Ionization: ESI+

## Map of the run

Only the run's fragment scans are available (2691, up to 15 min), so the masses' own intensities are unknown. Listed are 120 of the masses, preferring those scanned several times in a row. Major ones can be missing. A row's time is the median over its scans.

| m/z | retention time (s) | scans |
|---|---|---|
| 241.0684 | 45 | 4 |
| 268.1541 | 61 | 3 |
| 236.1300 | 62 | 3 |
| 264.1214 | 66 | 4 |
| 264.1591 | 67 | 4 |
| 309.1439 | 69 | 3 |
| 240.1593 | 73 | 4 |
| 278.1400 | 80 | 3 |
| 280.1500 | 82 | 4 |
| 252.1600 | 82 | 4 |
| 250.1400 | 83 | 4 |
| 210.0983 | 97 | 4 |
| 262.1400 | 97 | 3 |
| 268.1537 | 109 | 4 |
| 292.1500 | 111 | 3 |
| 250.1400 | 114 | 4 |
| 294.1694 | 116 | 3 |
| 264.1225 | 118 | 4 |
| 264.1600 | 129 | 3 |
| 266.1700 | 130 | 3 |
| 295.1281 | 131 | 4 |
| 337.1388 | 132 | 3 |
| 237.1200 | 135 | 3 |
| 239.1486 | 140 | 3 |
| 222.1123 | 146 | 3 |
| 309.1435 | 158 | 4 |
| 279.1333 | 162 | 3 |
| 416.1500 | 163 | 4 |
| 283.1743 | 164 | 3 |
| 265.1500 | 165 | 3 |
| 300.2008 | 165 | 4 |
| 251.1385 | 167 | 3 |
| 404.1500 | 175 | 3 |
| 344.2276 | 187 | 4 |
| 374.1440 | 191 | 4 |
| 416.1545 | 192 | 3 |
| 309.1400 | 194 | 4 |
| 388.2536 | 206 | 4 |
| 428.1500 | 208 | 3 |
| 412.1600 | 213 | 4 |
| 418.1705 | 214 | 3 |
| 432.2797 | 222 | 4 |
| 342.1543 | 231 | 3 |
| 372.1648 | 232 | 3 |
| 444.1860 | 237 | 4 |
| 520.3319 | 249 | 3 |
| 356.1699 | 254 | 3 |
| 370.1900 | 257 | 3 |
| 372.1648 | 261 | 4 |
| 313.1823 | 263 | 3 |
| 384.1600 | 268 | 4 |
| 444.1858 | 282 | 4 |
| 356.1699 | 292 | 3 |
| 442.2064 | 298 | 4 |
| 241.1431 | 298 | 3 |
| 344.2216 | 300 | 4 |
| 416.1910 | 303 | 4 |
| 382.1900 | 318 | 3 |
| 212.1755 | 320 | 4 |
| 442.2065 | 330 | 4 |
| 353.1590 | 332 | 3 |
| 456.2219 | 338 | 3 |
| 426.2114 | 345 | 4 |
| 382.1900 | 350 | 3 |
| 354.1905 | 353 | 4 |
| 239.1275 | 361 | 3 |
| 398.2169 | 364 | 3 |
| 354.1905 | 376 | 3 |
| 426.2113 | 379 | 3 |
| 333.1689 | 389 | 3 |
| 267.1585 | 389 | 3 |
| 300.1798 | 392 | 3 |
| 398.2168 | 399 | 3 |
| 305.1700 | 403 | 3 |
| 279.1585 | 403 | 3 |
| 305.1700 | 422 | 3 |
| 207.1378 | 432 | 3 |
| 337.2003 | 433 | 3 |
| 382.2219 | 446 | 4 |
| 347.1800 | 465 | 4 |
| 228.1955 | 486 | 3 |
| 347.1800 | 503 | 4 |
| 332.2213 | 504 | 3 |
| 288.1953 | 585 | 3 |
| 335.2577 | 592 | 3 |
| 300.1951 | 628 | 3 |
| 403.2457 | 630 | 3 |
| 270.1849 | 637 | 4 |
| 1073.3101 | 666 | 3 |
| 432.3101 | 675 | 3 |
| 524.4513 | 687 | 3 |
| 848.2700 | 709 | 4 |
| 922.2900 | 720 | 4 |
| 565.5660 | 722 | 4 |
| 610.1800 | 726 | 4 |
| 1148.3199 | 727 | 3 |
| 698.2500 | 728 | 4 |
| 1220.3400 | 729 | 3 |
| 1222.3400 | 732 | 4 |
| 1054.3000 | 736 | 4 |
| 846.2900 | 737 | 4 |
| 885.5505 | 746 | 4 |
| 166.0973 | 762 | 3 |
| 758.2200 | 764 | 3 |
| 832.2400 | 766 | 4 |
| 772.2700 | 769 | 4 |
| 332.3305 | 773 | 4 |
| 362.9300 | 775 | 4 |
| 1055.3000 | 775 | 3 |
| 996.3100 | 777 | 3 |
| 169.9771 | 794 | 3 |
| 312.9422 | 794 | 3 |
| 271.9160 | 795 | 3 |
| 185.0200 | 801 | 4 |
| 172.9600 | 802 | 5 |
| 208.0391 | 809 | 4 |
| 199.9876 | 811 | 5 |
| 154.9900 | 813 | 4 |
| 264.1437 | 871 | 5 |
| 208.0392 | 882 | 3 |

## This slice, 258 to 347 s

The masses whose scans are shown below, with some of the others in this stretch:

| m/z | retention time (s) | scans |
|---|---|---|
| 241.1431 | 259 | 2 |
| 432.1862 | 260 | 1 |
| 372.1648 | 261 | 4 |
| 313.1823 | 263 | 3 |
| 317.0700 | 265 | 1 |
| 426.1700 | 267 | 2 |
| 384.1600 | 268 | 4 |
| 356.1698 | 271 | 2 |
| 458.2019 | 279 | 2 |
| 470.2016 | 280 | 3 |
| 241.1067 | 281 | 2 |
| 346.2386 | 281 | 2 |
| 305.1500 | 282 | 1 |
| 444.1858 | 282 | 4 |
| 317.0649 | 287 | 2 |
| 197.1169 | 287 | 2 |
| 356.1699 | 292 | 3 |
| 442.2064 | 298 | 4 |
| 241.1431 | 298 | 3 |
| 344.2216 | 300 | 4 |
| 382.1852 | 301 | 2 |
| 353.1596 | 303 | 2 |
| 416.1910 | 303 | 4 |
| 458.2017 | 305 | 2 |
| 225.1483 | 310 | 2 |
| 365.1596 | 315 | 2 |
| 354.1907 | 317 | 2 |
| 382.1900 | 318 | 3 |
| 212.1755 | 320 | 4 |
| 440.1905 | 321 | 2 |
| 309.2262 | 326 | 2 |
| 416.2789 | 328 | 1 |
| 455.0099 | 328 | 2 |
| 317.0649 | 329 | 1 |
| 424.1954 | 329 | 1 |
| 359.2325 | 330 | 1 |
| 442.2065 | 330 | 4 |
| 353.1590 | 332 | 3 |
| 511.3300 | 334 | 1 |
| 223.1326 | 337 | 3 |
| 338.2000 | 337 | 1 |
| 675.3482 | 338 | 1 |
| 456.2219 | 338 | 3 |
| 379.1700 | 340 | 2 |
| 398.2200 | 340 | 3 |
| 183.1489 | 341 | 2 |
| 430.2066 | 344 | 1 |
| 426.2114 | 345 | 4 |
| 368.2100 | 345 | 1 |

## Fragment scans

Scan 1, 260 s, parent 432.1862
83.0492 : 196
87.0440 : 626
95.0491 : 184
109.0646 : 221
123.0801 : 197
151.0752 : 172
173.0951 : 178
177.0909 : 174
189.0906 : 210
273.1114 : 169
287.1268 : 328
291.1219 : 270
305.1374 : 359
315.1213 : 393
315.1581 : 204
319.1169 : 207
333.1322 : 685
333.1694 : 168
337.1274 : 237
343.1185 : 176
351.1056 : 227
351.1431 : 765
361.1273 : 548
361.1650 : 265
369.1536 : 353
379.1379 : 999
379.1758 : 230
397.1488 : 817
Ion C19H30NO10+, likely [M+NH4]+ of C19H26O10; structure open. (p = 0.95).
Peaks: 397.1488: C19H25O9+; 379.1379: C19H23O8+; 369.1536: C18H25O8+; 361.1273: C19H21O7+; 351.1431: C18H23O7+; 351.1056: C17H19O8+; 337.1274: C17H21O7+; 333.1322: C18H21O6+; 319.1169: C17H19O6+; 315.1213: C18H19O5+; 305.1374: C17H21O5+; 291.1219: C16H19O5+; 287.1268: C17H19O4+; 273.1114: C16H17O4+; 189.0906: C12H13O2+; 177.0909: C11H13O2+; 173.0951: C12H13O+; 151.0752: C9H11O2+; 123.0801: C8H11O+; 109.0646: C7H9O+; 95.0491: C6H7O+; 87.0440: C4H7O2+; 83.0492: C5H7O+

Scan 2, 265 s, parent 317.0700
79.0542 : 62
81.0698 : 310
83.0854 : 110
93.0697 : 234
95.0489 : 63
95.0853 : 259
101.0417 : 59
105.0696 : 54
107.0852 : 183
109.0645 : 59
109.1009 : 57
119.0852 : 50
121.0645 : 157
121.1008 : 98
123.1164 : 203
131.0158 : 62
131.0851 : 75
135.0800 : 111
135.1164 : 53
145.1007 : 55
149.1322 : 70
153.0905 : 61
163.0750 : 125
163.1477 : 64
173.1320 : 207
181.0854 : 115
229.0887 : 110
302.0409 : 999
By mass alone: 149.1322 C11H17+, 135.1164 C10H15+, 135.0800 C9H11O+, 131.0851 C10H11+, 123.1164 C9H15+, 121.0645 C8H9O+, 109.1009 C8H13+, 109.0645 C7H9O+, 107.0852 C8H11+, 105.0696 C8H9+, 95.0853 C7H11+, 95.0489 C6H7O+, 93.0697 C7H9+, 83.0854 C6H11+, 81.0698 C6H9+, 79.0542 C6H7+.

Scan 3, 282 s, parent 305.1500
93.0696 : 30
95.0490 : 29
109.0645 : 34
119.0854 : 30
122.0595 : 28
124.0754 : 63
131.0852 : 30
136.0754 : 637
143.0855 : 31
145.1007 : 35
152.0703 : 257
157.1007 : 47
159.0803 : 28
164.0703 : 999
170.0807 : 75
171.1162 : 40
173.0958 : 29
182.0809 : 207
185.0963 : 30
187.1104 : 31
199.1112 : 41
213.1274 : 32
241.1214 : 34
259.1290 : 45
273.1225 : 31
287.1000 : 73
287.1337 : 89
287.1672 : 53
The ion is C16H21N2O4+. (p = 1.00). Likely class: Pyridines and derivatives.
Peaks: 199.1112: C14H15O+; 182.0809: C9H12NO3+; 171.1162: C13H15+; 170.0807: C8H12NO3+; 164.0703: C9H10NO2+; 157.1007: C12H13+; 152.0703: C8H10NO2+; 136.0754: C8H10NO+; 124.0754: C7H10NO+

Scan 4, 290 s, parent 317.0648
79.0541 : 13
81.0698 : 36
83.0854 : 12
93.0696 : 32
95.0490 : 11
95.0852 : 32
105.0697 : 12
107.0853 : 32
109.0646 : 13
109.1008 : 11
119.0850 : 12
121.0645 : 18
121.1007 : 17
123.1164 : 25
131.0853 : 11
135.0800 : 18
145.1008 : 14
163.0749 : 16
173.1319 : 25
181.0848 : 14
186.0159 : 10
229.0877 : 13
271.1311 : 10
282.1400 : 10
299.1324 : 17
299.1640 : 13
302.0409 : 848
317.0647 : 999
The ion is C16H13O7+. (p = 1.00). Likely class: Flavonoids.
Peaks: 317.0647: C16H13O7+ precursor; 302.0409: C15H10O7+•

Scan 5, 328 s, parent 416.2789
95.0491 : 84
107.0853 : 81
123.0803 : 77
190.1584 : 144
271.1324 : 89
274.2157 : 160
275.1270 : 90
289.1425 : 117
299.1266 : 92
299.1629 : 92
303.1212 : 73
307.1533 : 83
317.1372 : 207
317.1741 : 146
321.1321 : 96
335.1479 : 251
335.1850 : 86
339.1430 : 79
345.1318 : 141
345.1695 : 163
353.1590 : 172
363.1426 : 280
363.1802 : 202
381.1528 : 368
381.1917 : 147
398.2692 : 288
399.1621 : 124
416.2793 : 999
Tentative composition C25H38NO4+. (p = 0.79).
Peaks: 416.2793: C25H38NO4+ precursor; 398.2692: C25H36NO3+; 317.1741: C19H25O4+; 299.1629: C19H23O3+; 289.1425: C17H21O4+; 275.1270: C16H19O4+; 274.2157: C18H28NO+; 271.1324: C17H19O3+; 190.1584: C13H20N+; 123.0803: C8H11O+; 107.0853: C8H11+; 95.0491: C6H7O+

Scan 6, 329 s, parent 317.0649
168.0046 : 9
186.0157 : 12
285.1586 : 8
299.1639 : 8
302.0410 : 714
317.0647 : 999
The ion is C16H13O7+. (p = 0.99).
Peaks: 317.0647: C16H13O7+ precursor; 302.0410: C15H10O7+•

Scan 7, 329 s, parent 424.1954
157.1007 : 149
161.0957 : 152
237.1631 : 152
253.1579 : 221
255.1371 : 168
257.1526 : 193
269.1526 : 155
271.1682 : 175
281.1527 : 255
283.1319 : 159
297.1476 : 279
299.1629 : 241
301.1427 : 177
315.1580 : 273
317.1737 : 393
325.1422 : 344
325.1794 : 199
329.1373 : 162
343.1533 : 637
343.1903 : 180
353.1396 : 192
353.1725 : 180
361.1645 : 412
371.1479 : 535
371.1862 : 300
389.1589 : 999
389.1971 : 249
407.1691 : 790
Ion C21H30NO8+, likely [M+NH4]+ of C21H26O8; structure open. (p = 0.92).
Peaks: 407.1691: C21H27O8+; 389.1589: C21H25O7+; 371.1479: C21H23O6+; 361.1645: C20H25O6+; 343.1533: C20H23O5+; 329.1373: C19H21O5+; 325.1422: C20H21O4+; 317.1737: C19H25O4+; 315.1580: C19H23O4+; 301.1427: C18H21O4+; 299.1629: C19H23O3+; 297.1476: C19H21O3+; 283.1319: C18H19O3+; 281.1527: C19H21O2+; 271.1682: C18H23O2+; 269.1526: C18H21O2+; 257.1526: C17H21O2+; 255.1371: C17H19O2+; 253.1579: C18H21O+; 237.1631: C18H21+; 161.0957: C11H13O+; 157.1007: C12H13+

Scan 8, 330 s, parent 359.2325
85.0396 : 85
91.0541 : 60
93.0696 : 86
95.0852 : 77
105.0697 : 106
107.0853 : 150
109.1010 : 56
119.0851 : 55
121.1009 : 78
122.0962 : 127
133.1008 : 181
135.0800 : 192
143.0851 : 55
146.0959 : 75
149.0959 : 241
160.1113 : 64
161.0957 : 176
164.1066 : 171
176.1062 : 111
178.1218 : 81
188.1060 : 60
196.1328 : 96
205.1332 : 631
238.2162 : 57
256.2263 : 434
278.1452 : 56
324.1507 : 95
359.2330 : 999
Ion C21H31N2O3+, likely [M+H]+ of C21H30N2O3; structure open. (p = 0.80).
Peaks: 359.2330: C21H31N2O3+ precursor; 238.2162: C15H28NO+; 205.1332: C12H17N2O+; 196.1328: C11H18NO2+; 188.1060: C12H14NO+; 178.1218: C11H16NO+; 176.1062: C11H14NO+; 164.1066: C10H14NO+; 161.0957: C11H13O+; 160.1113: C11H14N+; 149.0959: C10H13O+; 146.0959: C10H12N+; 143.0851: C11H11+; 135.0800: C9H11O+; 122.0962: C8H12N+; 119.0851: C9H11+; 109.1010: C8H13+; 107.0853: C8H11+; 105.0697: C8H9+; 95.0852: C7H11+; 93.0696: C7H9+; 91.0541: C7H7+; 85.0396: C3H5N2O+

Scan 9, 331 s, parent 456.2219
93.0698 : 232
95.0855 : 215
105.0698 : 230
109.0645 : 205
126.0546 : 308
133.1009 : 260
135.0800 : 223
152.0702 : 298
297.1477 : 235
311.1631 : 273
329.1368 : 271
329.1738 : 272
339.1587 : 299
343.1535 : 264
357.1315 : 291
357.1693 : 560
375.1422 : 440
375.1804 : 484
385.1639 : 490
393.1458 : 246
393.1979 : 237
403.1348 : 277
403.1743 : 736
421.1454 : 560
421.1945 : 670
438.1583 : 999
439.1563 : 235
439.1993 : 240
The ion is C22H34NO9+. (p = 0.97).
Peaks: 403.1743: C22H27O7+; 385.1639: C22H25O6+; 375.1804: C21H27O6+; 375.1422: C20H23O7+; 357.1693: C21H25O5+; 357.1315: C20H21O6+; 343.1535: C20H23O5+; 339.1587: C21H23O4+; 329.1738: C20H25O4+; 329.1368: C19H21O5+; 311.1631: C20H23O3+; 297.1477: C19H21O3+; 152.0702: C8H10NO2+; 135.0800: C9H11O+; 109.0645: C7H9O+; 105.0698: C8H9+; 95.0855: C7H11+; 93.0698: C7H9+

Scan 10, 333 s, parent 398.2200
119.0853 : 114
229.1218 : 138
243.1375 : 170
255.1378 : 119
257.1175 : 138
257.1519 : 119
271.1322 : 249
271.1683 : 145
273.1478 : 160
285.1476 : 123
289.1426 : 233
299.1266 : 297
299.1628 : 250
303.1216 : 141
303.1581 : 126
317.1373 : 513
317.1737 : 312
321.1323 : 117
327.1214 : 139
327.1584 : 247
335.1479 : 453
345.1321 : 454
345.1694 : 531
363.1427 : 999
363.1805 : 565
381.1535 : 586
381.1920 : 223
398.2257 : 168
Neutral losses: NH3 to 381.1920. By mass alone: 119.0853 C9H11+.

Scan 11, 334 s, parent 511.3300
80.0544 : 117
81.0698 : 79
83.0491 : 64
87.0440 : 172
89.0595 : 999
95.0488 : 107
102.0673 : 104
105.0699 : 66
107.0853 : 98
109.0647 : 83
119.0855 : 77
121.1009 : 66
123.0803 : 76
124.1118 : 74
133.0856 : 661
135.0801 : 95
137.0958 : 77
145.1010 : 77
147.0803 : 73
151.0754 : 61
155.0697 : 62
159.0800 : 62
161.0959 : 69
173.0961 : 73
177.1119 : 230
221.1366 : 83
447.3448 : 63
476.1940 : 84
By mass alone: 151.0754 C9H11O2+, 137.0958 C9H13O+, 135.0801 C9H11O+, 124.1118 C8H14N+, 123.0803 C8H11O+, 119.0855 C9H11+, 109.0647 C7H9O+, 107.0853 C8H11+, 105.0699 C8H9+, 95.0488 C6H7O+, 89.0595 C4H9O2+, 87.0440 C4H7O2+, 83.0491 C5H7O+, 81.0698 C6H9+.

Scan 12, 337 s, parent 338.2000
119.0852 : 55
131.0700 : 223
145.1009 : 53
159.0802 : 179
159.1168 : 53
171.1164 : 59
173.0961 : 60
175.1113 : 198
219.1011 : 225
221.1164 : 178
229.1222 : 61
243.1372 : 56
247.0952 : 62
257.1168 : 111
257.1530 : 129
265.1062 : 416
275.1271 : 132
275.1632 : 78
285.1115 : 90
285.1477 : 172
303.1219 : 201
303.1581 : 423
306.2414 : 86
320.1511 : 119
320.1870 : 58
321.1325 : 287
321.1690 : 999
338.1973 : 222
By mass alone: 171.1164 C13H15+, 159.1168 C12H15+, 131.0700 C6H11O3+, 119.0852 C9H11+.

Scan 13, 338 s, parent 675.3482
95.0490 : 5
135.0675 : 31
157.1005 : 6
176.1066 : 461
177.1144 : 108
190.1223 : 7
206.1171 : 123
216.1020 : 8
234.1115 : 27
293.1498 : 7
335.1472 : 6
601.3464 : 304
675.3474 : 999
Formula candidates: C35H51N2O11+, score 0.23. Neutral losses: C2H2O3 to 601.3464.

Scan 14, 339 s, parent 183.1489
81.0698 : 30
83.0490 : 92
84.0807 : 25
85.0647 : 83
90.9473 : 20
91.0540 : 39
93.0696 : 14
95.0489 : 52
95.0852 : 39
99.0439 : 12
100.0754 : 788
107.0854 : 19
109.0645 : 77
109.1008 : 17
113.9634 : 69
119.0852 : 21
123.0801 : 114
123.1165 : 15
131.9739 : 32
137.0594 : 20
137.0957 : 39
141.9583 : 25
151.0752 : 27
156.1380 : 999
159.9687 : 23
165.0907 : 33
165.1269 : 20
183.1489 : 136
Ion C10H19N2O+, likely [M+H]+ of C10H18N2O; structure open. (p = 0.78).
Peaks: 183.1489: C10H19N2O+ precursor; 156.1380: C9H18NO+; 123.0801: C8H11O+; 109.0645: C7H9O+; 100.0754: C5H10NO+; 95.0489: C6H7O+; 85.0647: C5H9O+; 83.0490: C5H7O+

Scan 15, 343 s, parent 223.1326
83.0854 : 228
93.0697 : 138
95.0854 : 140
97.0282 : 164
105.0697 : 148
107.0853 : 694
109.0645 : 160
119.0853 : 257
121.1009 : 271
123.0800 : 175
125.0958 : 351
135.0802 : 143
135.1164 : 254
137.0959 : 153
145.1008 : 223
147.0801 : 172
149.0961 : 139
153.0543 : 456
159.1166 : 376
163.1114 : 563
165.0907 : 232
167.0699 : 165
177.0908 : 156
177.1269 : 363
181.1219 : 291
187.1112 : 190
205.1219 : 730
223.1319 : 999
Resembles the [M+H-H2O]+ spectrum of 2-(6-hydroxy-6-methyloctyl)-2H-furan-5-one (CCC(C)(O)CCCCCC1C=CC(=O)O1, m/z 209.1536); the precursor differs by +O -H2. That gives C13H19O3+. Treat the relationship as a lead only.
Peaks: 223.1319: C13H19O3+ precursor; 205.1219: C13H17O2+; 187.1112: C13H15O+; 177.1269: C12H17O+; 167.0699: C9H11O3+; 163.1114: C11H15O+; 153.0543: C8H9O3+; 149.0961: C10H13O+; 147.0801: C10H11O+; 137.0959: C9H13O+; 135.1164: C10H15+; 135.0802: C9H11O+; 125.0958: C8H13O+; 123.0800: C8H11O+; 119.0853: C9H11+; 109.0645: C7H9O+; 107.0853: C8H11+; 105.0697: C8H9+; 97.0282: C5H5O2+; 95.0854: C7H11+; 93.0697: C7H9+; 83.0854: C6H11+

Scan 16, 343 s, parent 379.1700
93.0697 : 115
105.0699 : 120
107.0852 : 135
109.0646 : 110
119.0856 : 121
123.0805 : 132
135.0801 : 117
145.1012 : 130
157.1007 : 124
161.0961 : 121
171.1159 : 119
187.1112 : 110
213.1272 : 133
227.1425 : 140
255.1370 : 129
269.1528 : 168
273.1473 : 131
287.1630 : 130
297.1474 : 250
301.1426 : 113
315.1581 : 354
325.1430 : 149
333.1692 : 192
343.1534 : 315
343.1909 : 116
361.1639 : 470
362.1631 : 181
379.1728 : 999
By mass alone: 171.1159 C13H15+, 157.1007 C12H13+, 135.0801 C9H11O+, 123.0805 C8H11O+, 119.0856 C9H11+, 109.0646 C7H9O+, 107.0852 C8H11+, 105.0699 C8H9+, 93.0697 C7H9+.

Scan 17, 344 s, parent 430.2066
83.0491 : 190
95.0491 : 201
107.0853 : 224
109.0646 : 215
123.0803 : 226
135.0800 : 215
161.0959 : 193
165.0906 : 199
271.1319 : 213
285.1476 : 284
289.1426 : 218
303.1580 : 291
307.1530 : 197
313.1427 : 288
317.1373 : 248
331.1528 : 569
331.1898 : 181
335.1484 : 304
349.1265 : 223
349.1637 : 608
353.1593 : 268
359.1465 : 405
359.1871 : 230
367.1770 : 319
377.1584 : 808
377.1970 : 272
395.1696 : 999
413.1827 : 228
Ion C20H32NO9+, likely [M+NH4]+ of C20H28O9; structure open. (p = 0.95).
Peaks: 395.1696: C20H27O8+; 377.1584: C20H25O7+; 353.1593: C18H25O7+; 349.1637: C19H25O6+; 349.1265: C18H21O7+; 335.1484: C18H23O6+; 331.1528: C19H23O5+; 317.1373: C18H21O5+; 313.1427: C19H21O4+; 307.1530: C17H23O5+; 303.1580: C18H23O4+; 289.1426: C17H21O4+; 285.1476: C18H21O3+; 271.1319: C17H19O3+; 165.0906: C10H13O2+; 161.0959: C11H13O+; 135.0800: C9H11O+; 123.0803: C8H11O+; 109.0646: C7H9O+; 107.0853: C8H11+; 95.0491: C6H7O+; 83.0491: C5H7O+

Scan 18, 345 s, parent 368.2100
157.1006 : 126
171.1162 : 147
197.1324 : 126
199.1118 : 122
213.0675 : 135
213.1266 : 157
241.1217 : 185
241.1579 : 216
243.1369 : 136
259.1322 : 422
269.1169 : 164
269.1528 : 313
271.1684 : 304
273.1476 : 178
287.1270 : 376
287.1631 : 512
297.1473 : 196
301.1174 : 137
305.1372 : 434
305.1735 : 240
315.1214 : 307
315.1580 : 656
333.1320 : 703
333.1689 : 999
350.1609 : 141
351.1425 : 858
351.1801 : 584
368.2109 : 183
By mass alone: 171.1162 C13H15+, 157.1006 C12H13+.

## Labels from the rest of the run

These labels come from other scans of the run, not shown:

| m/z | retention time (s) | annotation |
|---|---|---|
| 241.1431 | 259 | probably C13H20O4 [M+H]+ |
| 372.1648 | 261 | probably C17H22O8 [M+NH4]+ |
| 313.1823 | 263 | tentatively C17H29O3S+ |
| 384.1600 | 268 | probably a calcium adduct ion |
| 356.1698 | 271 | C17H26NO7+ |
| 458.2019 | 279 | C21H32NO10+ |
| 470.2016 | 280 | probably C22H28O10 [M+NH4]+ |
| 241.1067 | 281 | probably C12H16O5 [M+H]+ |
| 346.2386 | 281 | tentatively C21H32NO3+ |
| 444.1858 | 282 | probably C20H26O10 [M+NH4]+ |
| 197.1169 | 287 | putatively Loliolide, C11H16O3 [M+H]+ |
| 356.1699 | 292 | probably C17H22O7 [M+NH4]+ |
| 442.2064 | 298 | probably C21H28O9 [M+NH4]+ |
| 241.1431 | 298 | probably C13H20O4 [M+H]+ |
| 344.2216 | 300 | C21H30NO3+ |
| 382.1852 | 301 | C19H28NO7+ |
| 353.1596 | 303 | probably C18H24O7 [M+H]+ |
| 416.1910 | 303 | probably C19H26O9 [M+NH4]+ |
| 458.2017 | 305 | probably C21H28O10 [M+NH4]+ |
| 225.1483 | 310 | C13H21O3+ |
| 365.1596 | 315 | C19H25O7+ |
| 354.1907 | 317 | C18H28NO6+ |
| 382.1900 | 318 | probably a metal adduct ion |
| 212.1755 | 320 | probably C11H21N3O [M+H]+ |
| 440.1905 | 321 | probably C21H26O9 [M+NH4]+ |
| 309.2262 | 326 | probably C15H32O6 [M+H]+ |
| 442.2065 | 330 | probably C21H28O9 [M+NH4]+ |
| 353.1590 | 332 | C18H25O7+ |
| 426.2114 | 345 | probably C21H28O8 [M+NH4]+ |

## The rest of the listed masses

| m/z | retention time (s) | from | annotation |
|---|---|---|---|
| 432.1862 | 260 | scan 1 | probably C19H26O10 [M+NH4]+ |
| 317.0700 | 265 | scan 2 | no label |
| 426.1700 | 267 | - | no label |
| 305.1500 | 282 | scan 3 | C16H21N2O4+ |
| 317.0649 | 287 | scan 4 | C16H13O7+ |
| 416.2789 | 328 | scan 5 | tentatively C25H38NO4+ |
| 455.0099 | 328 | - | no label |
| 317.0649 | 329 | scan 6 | C16H13O7+ |
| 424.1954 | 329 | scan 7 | probably C21H26O8 [M+NH4]+ |
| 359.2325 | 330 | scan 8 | probably C21H30N2O3 [M+H]+ |
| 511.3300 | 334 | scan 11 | no label |
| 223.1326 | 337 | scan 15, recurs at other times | C13H19O3+ (perhaps background, or a peak's tail) |
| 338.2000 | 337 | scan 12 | no label |
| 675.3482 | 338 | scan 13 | no label |
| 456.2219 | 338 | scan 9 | C22H34NO9+ |
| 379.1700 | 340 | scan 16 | no label |
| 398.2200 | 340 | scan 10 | no label |
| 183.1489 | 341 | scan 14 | probably C10H18N2O [M+H]+ |
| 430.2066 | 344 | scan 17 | probably C20H28O9 [M+NH4]+ |
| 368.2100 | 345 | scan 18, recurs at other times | no label (perhaps background, or a peak's tail) |